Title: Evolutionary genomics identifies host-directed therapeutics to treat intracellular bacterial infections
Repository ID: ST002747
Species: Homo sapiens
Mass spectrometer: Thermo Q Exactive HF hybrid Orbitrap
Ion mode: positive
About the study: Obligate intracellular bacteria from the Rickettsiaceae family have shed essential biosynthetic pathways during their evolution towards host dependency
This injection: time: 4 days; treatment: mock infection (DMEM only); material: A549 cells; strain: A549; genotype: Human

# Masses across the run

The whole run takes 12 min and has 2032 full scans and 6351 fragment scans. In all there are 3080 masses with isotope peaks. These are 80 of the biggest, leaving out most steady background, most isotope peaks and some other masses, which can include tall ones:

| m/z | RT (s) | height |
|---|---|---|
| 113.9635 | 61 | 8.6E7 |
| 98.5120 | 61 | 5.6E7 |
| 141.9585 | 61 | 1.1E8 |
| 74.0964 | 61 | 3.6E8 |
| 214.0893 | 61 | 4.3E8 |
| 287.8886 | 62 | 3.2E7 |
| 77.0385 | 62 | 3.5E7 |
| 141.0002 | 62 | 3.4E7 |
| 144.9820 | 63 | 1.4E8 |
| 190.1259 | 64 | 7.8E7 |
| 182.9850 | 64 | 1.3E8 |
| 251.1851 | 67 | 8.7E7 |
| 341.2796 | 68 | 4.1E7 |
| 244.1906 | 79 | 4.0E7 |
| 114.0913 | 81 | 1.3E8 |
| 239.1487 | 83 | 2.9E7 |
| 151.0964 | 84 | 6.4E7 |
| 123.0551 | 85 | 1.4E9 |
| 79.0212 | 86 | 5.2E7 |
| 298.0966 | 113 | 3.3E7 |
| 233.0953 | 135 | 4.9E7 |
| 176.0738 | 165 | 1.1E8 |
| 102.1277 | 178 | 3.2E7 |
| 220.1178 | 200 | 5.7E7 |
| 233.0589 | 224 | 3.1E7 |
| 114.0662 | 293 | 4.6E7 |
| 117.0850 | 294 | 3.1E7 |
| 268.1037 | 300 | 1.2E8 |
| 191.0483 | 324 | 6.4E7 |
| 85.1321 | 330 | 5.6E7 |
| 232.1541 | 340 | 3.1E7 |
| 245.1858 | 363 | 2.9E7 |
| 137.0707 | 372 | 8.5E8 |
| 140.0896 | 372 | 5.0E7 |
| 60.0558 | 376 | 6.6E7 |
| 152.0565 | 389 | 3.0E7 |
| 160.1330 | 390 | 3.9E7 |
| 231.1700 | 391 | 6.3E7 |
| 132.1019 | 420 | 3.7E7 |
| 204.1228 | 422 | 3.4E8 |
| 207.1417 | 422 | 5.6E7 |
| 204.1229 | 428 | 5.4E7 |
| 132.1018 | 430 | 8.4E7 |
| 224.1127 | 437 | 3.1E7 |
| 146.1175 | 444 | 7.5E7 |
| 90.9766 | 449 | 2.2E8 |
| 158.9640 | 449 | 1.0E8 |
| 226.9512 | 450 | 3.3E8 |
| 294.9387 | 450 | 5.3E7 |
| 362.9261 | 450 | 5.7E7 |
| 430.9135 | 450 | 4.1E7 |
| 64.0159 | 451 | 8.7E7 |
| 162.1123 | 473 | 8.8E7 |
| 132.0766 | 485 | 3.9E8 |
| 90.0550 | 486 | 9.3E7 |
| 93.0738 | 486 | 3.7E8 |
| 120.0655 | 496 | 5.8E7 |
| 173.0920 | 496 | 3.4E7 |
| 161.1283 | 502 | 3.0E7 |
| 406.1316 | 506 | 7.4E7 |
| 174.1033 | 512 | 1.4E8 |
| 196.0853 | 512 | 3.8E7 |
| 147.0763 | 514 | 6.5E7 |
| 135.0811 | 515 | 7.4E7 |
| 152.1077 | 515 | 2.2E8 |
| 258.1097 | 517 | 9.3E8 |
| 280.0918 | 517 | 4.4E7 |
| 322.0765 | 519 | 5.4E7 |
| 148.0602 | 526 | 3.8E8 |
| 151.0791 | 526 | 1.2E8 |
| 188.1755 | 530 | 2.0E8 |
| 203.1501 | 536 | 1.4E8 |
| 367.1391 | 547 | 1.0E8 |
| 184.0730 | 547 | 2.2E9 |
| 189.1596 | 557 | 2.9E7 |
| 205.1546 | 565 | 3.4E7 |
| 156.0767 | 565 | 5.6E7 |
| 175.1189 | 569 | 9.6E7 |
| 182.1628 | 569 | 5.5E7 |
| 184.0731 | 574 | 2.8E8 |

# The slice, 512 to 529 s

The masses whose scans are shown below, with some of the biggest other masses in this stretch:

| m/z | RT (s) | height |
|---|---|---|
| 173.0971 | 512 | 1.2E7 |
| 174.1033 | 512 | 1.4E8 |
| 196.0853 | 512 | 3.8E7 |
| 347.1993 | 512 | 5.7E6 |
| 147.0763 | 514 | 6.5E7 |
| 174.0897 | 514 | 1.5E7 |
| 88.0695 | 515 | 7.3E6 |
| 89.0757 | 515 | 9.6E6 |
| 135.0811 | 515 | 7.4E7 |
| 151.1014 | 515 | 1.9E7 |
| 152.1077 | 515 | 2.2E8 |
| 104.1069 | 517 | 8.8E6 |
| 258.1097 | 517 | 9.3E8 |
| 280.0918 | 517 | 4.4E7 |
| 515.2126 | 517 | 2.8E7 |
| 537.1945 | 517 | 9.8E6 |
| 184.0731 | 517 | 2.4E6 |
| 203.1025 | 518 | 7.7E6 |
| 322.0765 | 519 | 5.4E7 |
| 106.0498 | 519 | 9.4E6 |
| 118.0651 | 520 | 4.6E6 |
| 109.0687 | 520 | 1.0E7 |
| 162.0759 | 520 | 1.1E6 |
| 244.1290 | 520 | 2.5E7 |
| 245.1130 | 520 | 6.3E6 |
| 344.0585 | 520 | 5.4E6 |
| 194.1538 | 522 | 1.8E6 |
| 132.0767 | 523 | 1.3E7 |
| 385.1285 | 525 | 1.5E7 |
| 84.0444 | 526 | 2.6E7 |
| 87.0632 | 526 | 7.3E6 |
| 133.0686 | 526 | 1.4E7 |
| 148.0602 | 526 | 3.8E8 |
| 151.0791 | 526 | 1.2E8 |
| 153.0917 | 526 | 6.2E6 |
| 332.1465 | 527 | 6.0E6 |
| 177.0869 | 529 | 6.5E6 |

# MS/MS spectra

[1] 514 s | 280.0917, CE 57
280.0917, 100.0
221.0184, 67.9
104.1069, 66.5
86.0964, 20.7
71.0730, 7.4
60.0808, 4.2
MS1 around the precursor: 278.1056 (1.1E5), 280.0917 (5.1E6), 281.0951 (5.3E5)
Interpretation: Neutral formula C8H20NO6P ([M+Na]+); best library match Glycero-3-phosphocholine, SMILES C[N+](C)(C)CCOP(=O)([O-])OCC(O)CO. Isomers are not excluded. Class: Lipids and lipid-like molecules > Glycerophospholipids.
Fragment ions: 280.0917 = C8H20NNaO6P+ precursor; 221.0184 = C5H11NaO6P+ (piece *CCOP(=O)([O-])OCC(O)CO); 104.1069 = C5H14NO+ choline; 86.0964 = C5H12N+ (C3H8NaO6P lost); 60.0808 = C3H10N+ protonated trimethylamine

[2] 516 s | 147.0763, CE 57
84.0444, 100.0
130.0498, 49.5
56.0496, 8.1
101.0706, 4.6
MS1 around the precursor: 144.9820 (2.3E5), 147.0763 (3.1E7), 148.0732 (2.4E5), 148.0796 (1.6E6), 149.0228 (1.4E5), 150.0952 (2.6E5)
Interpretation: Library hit: Glutamine; C5H10N2O3; [M+H]+; N=C(O)CCC(N)C(=O)O. (Carboxylic acids and derivatives).
Fragment ions: 130.0498 = C5H8NO3+ (NH3 lost); 101.0706 = C4H9N2O+ (CH2O2 lost); 84.0444 = C4H6NO+ (CH5NO2 lost); 56.0496 = C3H6N+ (C2H5NO3 lost)

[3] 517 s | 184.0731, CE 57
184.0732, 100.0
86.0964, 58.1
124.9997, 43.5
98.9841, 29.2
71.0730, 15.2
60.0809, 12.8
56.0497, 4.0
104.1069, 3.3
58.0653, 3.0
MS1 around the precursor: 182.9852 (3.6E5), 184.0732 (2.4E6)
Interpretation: The ion is C5H15NO4P+.
Fragment ions: 184.0732 = C5H15NO4P+ precursor; 124.9997 = C2H6O4P+ (C3H9N lost); 104.1069 = C5H14NO+ (HPO3 lost); 98.9841 = H4O4P+ (C5H11N lost); 86.0964 = C5H12N+ (H3PO4 lost); 60.0809 = C3H10N+ (C2H5O4P lost); 58.0653 = C3H8N+ (C2H7O4P lost); 56.0497 = C3H6N+

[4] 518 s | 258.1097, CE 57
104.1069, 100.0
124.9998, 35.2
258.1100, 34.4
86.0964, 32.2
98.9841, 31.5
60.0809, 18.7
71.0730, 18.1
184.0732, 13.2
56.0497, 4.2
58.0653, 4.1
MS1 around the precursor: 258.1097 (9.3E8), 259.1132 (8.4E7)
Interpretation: Comes out with scan 1, and together they fit one molecule, C8H20NO6P, as [M+Na]+ there and [M+H]+ here. [M+H]+, C8H20NO6P, C[N+](C)(C)CCOP(=O)([O-])OCC(O)CO, Glycero-3-phosphocholine [level 2]. Class: Glycerophospholipids.
Fragment ions: 258.1100 = C8H21NO6P+ precursor; 184.0732 = C5H15NO4P+ (C3H6O2 lost); 124.9998 = C2H6O4P+ (C6H15NO2 lost); 104.1069 = C5H14NO+ (C3H7O5P lost); 98.9841 = H4O4P+ (C8H17NO2 lost); 86.0964 = C5H12N+ (C3H9O6P lost); 60.0809 = C3H10N+ (C5H11O6P lost); 58.0653 = C3H8N+; 56.0497 = C3H6N+

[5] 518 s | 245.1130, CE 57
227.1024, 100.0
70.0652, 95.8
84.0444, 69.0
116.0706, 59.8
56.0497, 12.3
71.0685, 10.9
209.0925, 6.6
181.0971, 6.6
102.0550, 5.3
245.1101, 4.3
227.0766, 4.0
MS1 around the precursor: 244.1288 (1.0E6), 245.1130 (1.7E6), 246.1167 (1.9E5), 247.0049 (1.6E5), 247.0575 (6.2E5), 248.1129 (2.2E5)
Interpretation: Tentatively Glu-Pro, NC(CCC(=O)O)C(=O)N1CCCC1C(=O)O or a related isomer (C10H16N2O5, [M+H]+). Class: Carboxylic acids and derivatives.
Fragment ions: 227.1024 = C10H15N2O4+ (H2O lost); 209.0925 = C10H13N2O3+ (2 H2O lost); 181.0971 = C9H13N2O2+ (CH2O2 + H2O lost); 116.0706 = C5H10NO2+ (C5H7NO3 lost); 102.0550 = C4H8NO2+ (C6H9NO3 lost); 84.0444 = C4H6NO+ (C6H11NO4 lost); 70.0652 = C4H8N+ (C6H9NO5 lost); 56.0497 = C3H6N+ (C7H11NO5 lost)

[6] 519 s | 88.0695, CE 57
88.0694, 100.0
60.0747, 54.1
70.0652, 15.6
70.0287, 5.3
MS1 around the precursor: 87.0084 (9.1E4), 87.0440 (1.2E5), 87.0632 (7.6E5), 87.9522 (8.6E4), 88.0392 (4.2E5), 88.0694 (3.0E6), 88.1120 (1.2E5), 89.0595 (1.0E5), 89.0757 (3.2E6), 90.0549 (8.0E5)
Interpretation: Losses from the precursor: CO to 60.0747.

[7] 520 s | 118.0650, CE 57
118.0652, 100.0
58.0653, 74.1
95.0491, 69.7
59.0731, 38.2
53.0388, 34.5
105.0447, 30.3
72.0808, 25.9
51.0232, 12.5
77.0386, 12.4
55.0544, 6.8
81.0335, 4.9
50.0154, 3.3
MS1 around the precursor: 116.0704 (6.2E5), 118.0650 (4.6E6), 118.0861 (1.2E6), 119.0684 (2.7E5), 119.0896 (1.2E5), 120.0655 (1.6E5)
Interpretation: The ion is C8H8N+.

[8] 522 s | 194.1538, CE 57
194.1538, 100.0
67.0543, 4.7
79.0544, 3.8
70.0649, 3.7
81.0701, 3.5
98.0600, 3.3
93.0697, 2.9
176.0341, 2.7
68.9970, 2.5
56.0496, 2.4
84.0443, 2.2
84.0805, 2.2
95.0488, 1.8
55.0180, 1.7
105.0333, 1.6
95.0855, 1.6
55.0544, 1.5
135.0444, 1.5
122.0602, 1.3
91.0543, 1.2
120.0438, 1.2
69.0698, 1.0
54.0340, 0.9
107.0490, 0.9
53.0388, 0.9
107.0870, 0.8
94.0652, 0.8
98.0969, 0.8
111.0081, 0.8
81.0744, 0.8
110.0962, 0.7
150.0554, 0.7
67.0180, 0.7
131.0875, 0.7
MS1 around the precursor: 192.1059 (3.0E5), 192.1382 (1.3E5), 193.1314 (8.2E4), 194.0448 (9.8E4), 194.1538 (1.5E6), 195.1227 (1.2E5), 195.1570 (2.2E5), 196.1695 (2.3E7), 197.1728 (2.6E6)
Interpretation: Likely formula C12H19NO ([M+H]+, ion C12H20NO+).
Ranked candidates for C12H19NO [M+H]+: 1-azatricyclo[7.3.1.05,13]tridecan-2-one, O=C1CCC2CCCC3CCCN1C32 (0.15); 4-methyl-9-azatricyclo[7.3.0.03,5]dodecan-8-one, CC1C2CCC(=O)N3CCCC3CC12 (0.06); C=CCC1CCCC(=O)N2CCCC12 (0.05); something else (0.74)
Fragment ions: 194.1538 = C12H20NO+ precursor; 122.0602 = C7H8NO+ (C5H12 lost); 110.0962 = C7H12N+ (C5H8O lost); 107.0490 = C7H7O+ (C5H13N lost); 105.0333 = C7H5O+; 98.0969 = C6H12N+ (C6H8O lost); 98.0600 = C5H8NO+ (C7H12 lost); 95.0855 = C7H11+ (C5H9NO lost); 95.0488 = C6H7O+ (C6H13N lost); 94.0652 = C6H8N+ (C6H12O lost); 93.0697 = C7H9+ (C5H11NO lost); 91.0543 = C7H7+ (C5H13NO lost); 84.0805 = C5H10N+ (C7H10O lost); 84.0443 = C4H6NO+ (C8H14 lost); 81.0701 = C6H9+ (C6H11NO lost); 79.0544 = C6H7+ (C6H13NO lost); 70.0649 = C4H8N+ (C8H12O lost); 69.0698 = C5H9+ (C7H11NO lost); 67.0543 = C5H7+ (C7H13NO lost); 67.0180 = C4H3O+ (C8H17N lost); 56.0496 = C3H6N+ (C9H14O lost); 55.0544 = C4H7+ (C8H13NO lost); 55.0180 = C3H3O+ (C9H17N lost); 54.0340 = C3H4N+ (C9H16O lost); 53.0388 = C4H5+ (C8H15NO lost)

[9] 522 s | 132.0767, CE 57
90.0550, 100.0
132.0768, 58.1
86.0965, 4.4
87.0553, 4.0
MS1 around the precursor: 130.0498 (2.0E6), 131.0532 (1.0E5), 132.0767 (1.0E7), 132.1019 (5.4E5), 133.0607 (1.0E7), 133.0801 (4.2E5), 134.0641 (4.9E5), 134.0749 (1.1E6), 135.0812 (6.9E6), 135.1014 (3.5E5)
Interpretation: Likely Creatine, CN(CC(=O)O)C(=N)N (C4H9N3O2, [M+H]+). Class: Carboxylic acids and derivatives.
Ranked candidates for C4H9N3O2 [M+H]+: Creatine, CN(CC(=O)O)C(=N)N (0.88); something else (0.12)
Fragment ions: 132.0768 = C4H10N3O2+ precursor; 90.0550 = C3H8NO2+ (CH2N2 lost); 87.0553 = C3H7N2O+ (CH3NO lost)

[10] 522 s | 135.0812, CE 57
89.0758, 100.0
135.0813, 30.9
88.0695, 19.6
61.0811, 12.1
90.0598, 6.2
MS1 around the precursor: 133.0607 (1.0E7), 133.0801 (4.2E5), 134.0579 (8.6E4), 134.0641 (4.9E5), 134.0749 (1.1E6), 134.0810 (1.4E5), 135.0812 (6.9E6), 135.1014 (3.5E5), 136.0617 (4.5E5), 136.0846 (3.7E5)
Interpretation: Losses from the precursor: CH2O2 to 89.0758, C2H2O3 to 61.0811.

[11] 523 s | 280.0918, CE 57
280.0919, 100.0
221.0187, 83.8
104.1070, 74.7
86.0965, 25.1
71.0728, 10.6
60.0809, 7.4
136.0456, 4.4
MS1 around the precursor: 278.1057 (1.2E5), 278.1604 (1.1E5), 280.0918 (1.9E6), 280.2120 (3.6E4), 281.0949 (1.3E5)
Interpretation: C8H20NO6P, seen as [M+Na]+. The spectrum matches Glycero-3-phosphocholine, C[N+](C)(C)CCOP(=O)([O-])OCC(O)CO (MSI level 2). Belongs to Glycerophospholipids.
Fragment ions: 280.0919 = C8H20NNaO6P+ precursor; 221.0187 = C5H11NaO6P+ (piece *CCOP(=O)([O-])OCC(O)CO); 104.1070 = C5H14NO+ choline; 86.0965 = C5H12N+ (C3H8NaO6P lost); 60.0809 = C3H10N+ protonated trimethylamine

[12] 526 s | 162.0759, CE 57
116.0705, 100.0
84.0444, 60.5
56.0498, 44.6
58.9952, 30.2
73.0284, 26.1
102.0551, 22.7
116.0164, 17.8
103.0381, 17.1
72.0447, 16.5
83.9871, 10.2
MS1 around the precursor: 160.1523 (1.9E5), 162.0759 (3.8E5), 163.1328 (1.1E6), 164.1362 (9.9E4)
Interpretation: Likely formula C6H11NO4 ([M+H]+, ion C6H12NO4+). Class: Carboxylic acids and derivatives.
Fragment ions: 116.0705 = C5H10NO2+ (CH2O2 lost); 103.0381 = C4H7O3+ (C2H5NO lost); 102.0551 = C4H8NO2+ (C2H4O2 lost); 84.0444 = C4H6NO+ (C2H6O3 lost); 73.0284 = C3H5O2+ (C3H7NO2 lost); 72.0447 = C3H6NO+ (C3H6O3 lost); 56.0498 = C3H6N+ (C3H6O4 lost)

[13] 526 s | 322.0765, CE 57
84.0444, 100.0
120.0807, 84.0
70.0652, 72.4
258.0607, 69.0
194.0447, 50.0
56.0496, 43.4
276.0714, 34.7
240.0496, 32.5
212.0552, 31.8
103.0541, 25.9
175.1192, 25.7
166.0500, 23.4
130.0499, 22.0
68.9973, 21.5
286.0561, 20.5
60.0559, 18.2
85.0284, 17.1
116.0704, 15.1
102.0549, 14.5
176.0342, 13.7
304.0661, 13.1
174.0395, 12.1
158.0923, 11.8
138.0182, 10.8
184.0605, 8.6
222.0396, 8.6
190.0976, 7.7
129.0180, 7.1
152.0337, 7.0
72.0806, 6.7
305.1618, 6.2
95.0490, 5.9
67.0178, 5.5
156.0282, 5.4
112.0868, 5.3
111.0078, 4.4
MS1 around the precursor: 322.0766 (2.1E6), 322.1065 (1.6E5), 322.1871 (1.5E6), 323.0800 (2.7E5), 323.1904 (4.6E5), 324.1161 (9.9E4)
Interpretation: Likely formula C11H15NO10 ([M+H]+, ion C11H16NO10+). Class: Carboxylic acids and derivatives.
Ranked candidates for C11H15NO10 [M+H]+: O=C(O)CCC(NC(=O)CC(O)(CC(=O)O)C(=O)O)C(=O)O (0.37); O=C(O)CCC(NC(=O)C(O)(CC(=O)O)CC(=O)O)C(=O)O (0.11); NC(CCC(=O)O)C(=O)OC(CC(=O)O)(CC(=O)O)C(=O)O (0.06); something else (0.46)
Fragment ions: 304.0661 = C11H14NO9+ (H2O lost); 286.0561 = C11H12NO8+ (2 H2O lost); 276.0714 = C10H14NO8+ (CH2O2 lost); 258.0607 = C10H12NO7+ (CH2O2 + H2O lost); 240.0496 = C10H10NO6+; 222.0396 = C10H8NO5+; 212.0552 = C9H10NO5+ (C2H6O5 lost); 194.0447 = C9H8NO4+; 184.0605 = C8H10NO4+ (C3H6O6 lost); 176.0342 = C9H6NO3+; 174.0395 = C6H8NO5+ (C5H8O5 lost); 166.0500 = C8H8NO3+ (C3H8O7 lost); 156.0282 = C6H6NO4+ (C5H10O6 lost); 152.0337 = C7H6NO3+ (C4H10O7 lost); 138.0182 = C6H4NO3+ (C5H12O7 lost); 130.0499 = C5H8NO3+ (C6H8O7 lost); 129.0180 = C5H5O4+ (C6H11NO6 lost); 120.0807 = C8H10N+; 116.0704 = C5H10NO2+; 111.0078 = C5H3O3+; 103.0541 = C8H7+; 102.0549 = C4H8NO2+; 95.0490 = C6H7O+; 85.0284 = C4H5O2+; 84.0444 = C4H6NO+; 72.0806 = C4H10N+; 70.0652 = C4H8N+; 68.9973 = C3HO2+; 67.0178 = C4H3O+; 56.0496 = C3H6N+

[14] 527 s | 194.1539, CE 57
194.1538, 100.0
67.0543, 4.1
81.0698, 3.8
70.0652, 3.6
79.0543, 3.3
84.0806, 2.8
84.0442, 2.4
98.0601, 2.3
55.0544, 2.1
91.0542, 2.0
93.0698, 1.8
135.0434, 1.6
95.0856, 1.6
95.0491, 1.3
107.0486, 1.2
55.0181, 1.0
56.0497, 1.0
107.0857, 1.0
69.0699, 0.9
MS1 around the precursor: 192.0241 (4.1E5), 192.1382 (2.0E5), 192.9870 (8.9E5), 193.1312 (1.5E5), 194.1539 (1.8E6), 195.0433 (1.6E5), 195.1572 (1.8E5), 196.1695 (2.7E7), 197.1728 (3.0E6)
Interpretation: Likely formula C12H19NO ([M+H]+, ion C12H20NO+).
Ranked candidates for C12H19NO [M+H]+: 1-azatricyclo[7.3.1.05,13]tridecan-2-one, O=C1CCC2CCCC3CCCN1C32 (0.15); 4-methyl-9-azatricyclo[7.3.0.03,5]dodecan-8-one, CC1C2CCC(=O)N3CCCC3CC12 (0.06); C=CCC1CCCC(=O)N2CCCC12 (0.05); something else (0.74)
Fragment ions: 194.1538 = C12H20NO+ precursor; 107.0857 = C8H11+ (C4H9NO lost); 107.0486 = C7H7O+ (C5H13N lost); 98.0601 = C5H8NO+ (C7H12 lost); 95.0856 = C7H11+ (C5H9NO lost); 95.0491 = C6H7O+ (C6H13N lost); 93.0698 = C7H9+ (C5H11NO lost); 91.0542 = C7H7+ (C5H13NO lost); 84.0806 = C5H10N+ (C7H10O lost); 84.0442 = C4H6NO+ (C8H14 lost); 81.0698 = C6H9+ (C6H11NO lost); 79.0543 = C6H7+ (C6H13NO lost); 70.0652 = C4H8N+ (C8H12O lost); 69.0699 = C5H9+ (C7H11NO lost); 67.0543 = C5H7+ (C7H13NO lost); 56.0497 = C3H6N+ (C9H14O lost); 55.0544 = C4H7+ (C8H13NO lost); 55.0181 = C3H3O+ (C9H17N lost)

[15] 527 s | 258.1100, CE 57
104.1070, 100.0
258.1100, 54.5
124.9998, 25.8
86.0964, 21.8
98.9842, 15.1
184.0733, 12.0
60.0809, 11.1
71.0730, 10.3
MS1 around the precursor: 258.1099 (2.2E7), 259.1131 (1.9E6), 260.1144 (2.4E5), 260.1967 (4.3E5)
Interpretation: This mass peaks at the same time as that of scan 1, and the two masses fit one molecule, C8H20NO6P, as [M+Na]+ there and [M+H]+ here. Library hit: Glycero-3-phosphocholine; C8H20NO6P; [M+H]+; C[N+](C)(C)CCOP(=O)([O-])OCC(O)CO. Compound class: Glycerophospholipids.
Fragment ions: 258.1100 = C8H21NO6P+ precursor; 184.0733 = C5H15NO4P+ (C3H6O2 lost); 124.9998 = C2H6O4P+ (C6H15NO2 lost); 104.1070 = C5H14NO+ (C3H7O5P lost); 98.9842 = H4O4P+ (C8H17NO2 lost); 86.0964 = C5H12N+ (C3H9O6P lost); 60.0809 = C3H10N+ (C5H11O6P lost)

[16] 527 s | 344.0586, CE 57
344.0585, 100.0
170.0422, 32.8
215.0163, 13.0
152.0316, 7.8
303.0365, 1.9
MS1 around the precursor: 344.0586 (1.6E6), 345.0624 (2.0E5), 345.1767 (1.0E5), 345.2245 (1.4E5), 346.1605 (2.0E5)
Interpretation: Likely formula C11H15NO10 ([M+Na]+, ion C11H15NNaO10+). Class: Carboxylic acids and derivatives.
Ranked candidates for C11H15NO10 [M+Na]+: O=C(O)CCC(NC(=O)CC(O)(CC(=O)O)C(=O)O)C(=O)O (0.16); O=C(O)CCC(NC(=O)C(O)(CC(=O)O)CC(=O)O)C(=O)O (0.05); NC(CCC(=O)OC(CC(=O)O)(CC(=O)O)C(=O)O)C(=O)O (0.05); NC(CCC(=O)O)C(=O)OC(CC(=O)O)(CC(=O)O)C(=O)O (0.04); something else (0.70)
Fragment ions: 344.0585 = C11H15NNaO10+ precursor; 215.0163 = C6H8NaO7+ (C5H7NO3 lost); 170.0422 = C5H9NNaO4+ (C6H6O6 lost); 152.0316 = C5H7NNaO3+ (C6H8O7 lost)

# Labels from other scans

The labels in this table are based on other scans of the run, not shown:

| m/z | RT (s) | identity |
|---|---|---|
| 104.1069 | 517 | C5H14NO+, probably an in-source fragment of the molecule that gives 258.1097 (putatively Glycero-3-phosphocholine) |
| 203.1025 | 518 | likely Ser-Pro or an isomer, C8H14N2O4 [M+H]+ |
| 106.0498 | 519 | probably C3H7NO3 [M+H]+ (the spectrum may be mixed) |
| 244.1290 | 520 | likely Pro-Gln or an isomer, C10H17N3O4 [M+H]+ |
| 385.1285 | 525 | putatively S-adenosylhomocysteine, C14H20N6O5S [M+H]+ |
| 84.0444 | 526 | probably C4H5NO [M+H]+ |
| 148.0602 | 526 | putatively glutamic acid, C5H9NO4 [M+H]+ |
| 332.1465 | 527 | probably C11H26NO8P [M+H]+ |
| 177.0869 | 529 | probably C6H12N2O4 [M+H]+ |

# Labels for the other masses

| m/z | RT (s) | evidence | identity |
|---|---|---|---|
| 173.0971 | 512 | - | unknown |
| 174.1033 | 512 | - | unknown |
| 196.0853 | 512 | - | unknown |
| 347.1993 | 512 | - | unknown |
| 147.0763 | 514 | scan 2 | putatively Glutamine, C5H10N2O3 [M+H]+ |
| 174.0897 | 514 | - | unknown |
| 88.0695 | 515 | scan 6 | unknown |
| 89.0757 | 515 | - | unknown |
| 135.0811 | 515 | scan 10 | unknown |
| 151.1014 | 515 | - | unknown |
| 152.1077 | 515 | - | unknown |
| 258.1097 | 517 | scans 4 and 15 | putatively Glycero-3-phosphocholine, C8H20NO6P [M+H]+ |
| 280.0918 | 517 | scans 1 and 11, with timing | probably [M+Na]+ of the molecule that gives 258.1097 (putatively Glycero-3-phosphocholine) |
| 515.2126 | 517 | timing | probably [2M+H]+ of the molecule that gives 258.1097 (putatively Glycero-3-phosphocholine) |
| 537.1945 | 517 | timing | probably [2M+Na]+ of the molecule that gives 258.1097 (putatively Glycero-3-phosphocholine) |
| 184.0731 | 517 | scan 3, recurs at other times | C5H15NO4P+ (perhaps background, or a peak's tail) |
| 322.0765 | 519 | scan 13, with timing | probably [M+H]+ of the molecule that gives 344.0585 (C11H15NO10) |
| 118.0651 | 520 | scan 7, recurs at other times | probably C8H8N+ (perhaps background, or a peak's tail) |
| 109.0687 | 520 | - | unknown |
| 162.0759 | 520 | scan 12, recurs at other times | probably C6H11NO4 [M+H]+ (perhaps background, or a peak's tail) |
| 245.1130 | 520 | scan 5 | tentatively Glu-Pro or an isomer, C10H16N2O5 [M+H]+ |
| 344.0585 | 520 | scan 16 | probably C11H15NO10 [M+Na]+ |
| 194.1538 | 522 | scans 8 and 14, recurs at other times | probably C12H19NO [M+H]+ (perhaps background, or a peak's tail) |
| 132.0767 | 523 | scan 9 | likely Creatine, C4H9N3O2 [M+H]+ |
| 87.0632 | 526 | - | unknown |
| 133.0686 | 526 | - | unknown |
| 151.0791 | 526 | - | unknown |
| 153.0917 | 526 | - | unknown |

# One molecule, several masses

- At 517 s, 5 masses probably come from one molecule, putatively Glycero-3-phosphocholine (C8H20NO6P): 258.1097 [M+H]+, 280.0918 [M+Na]+, 515.2126 [2M+H]+, 537.1945 [2M+Na]+ and 104.1069 fragment.
- At 520 s, 2 masses probably come from one molecule, C11H15NO10: 344.0585 [M+Na]+ and 322.0765 [M+H]+.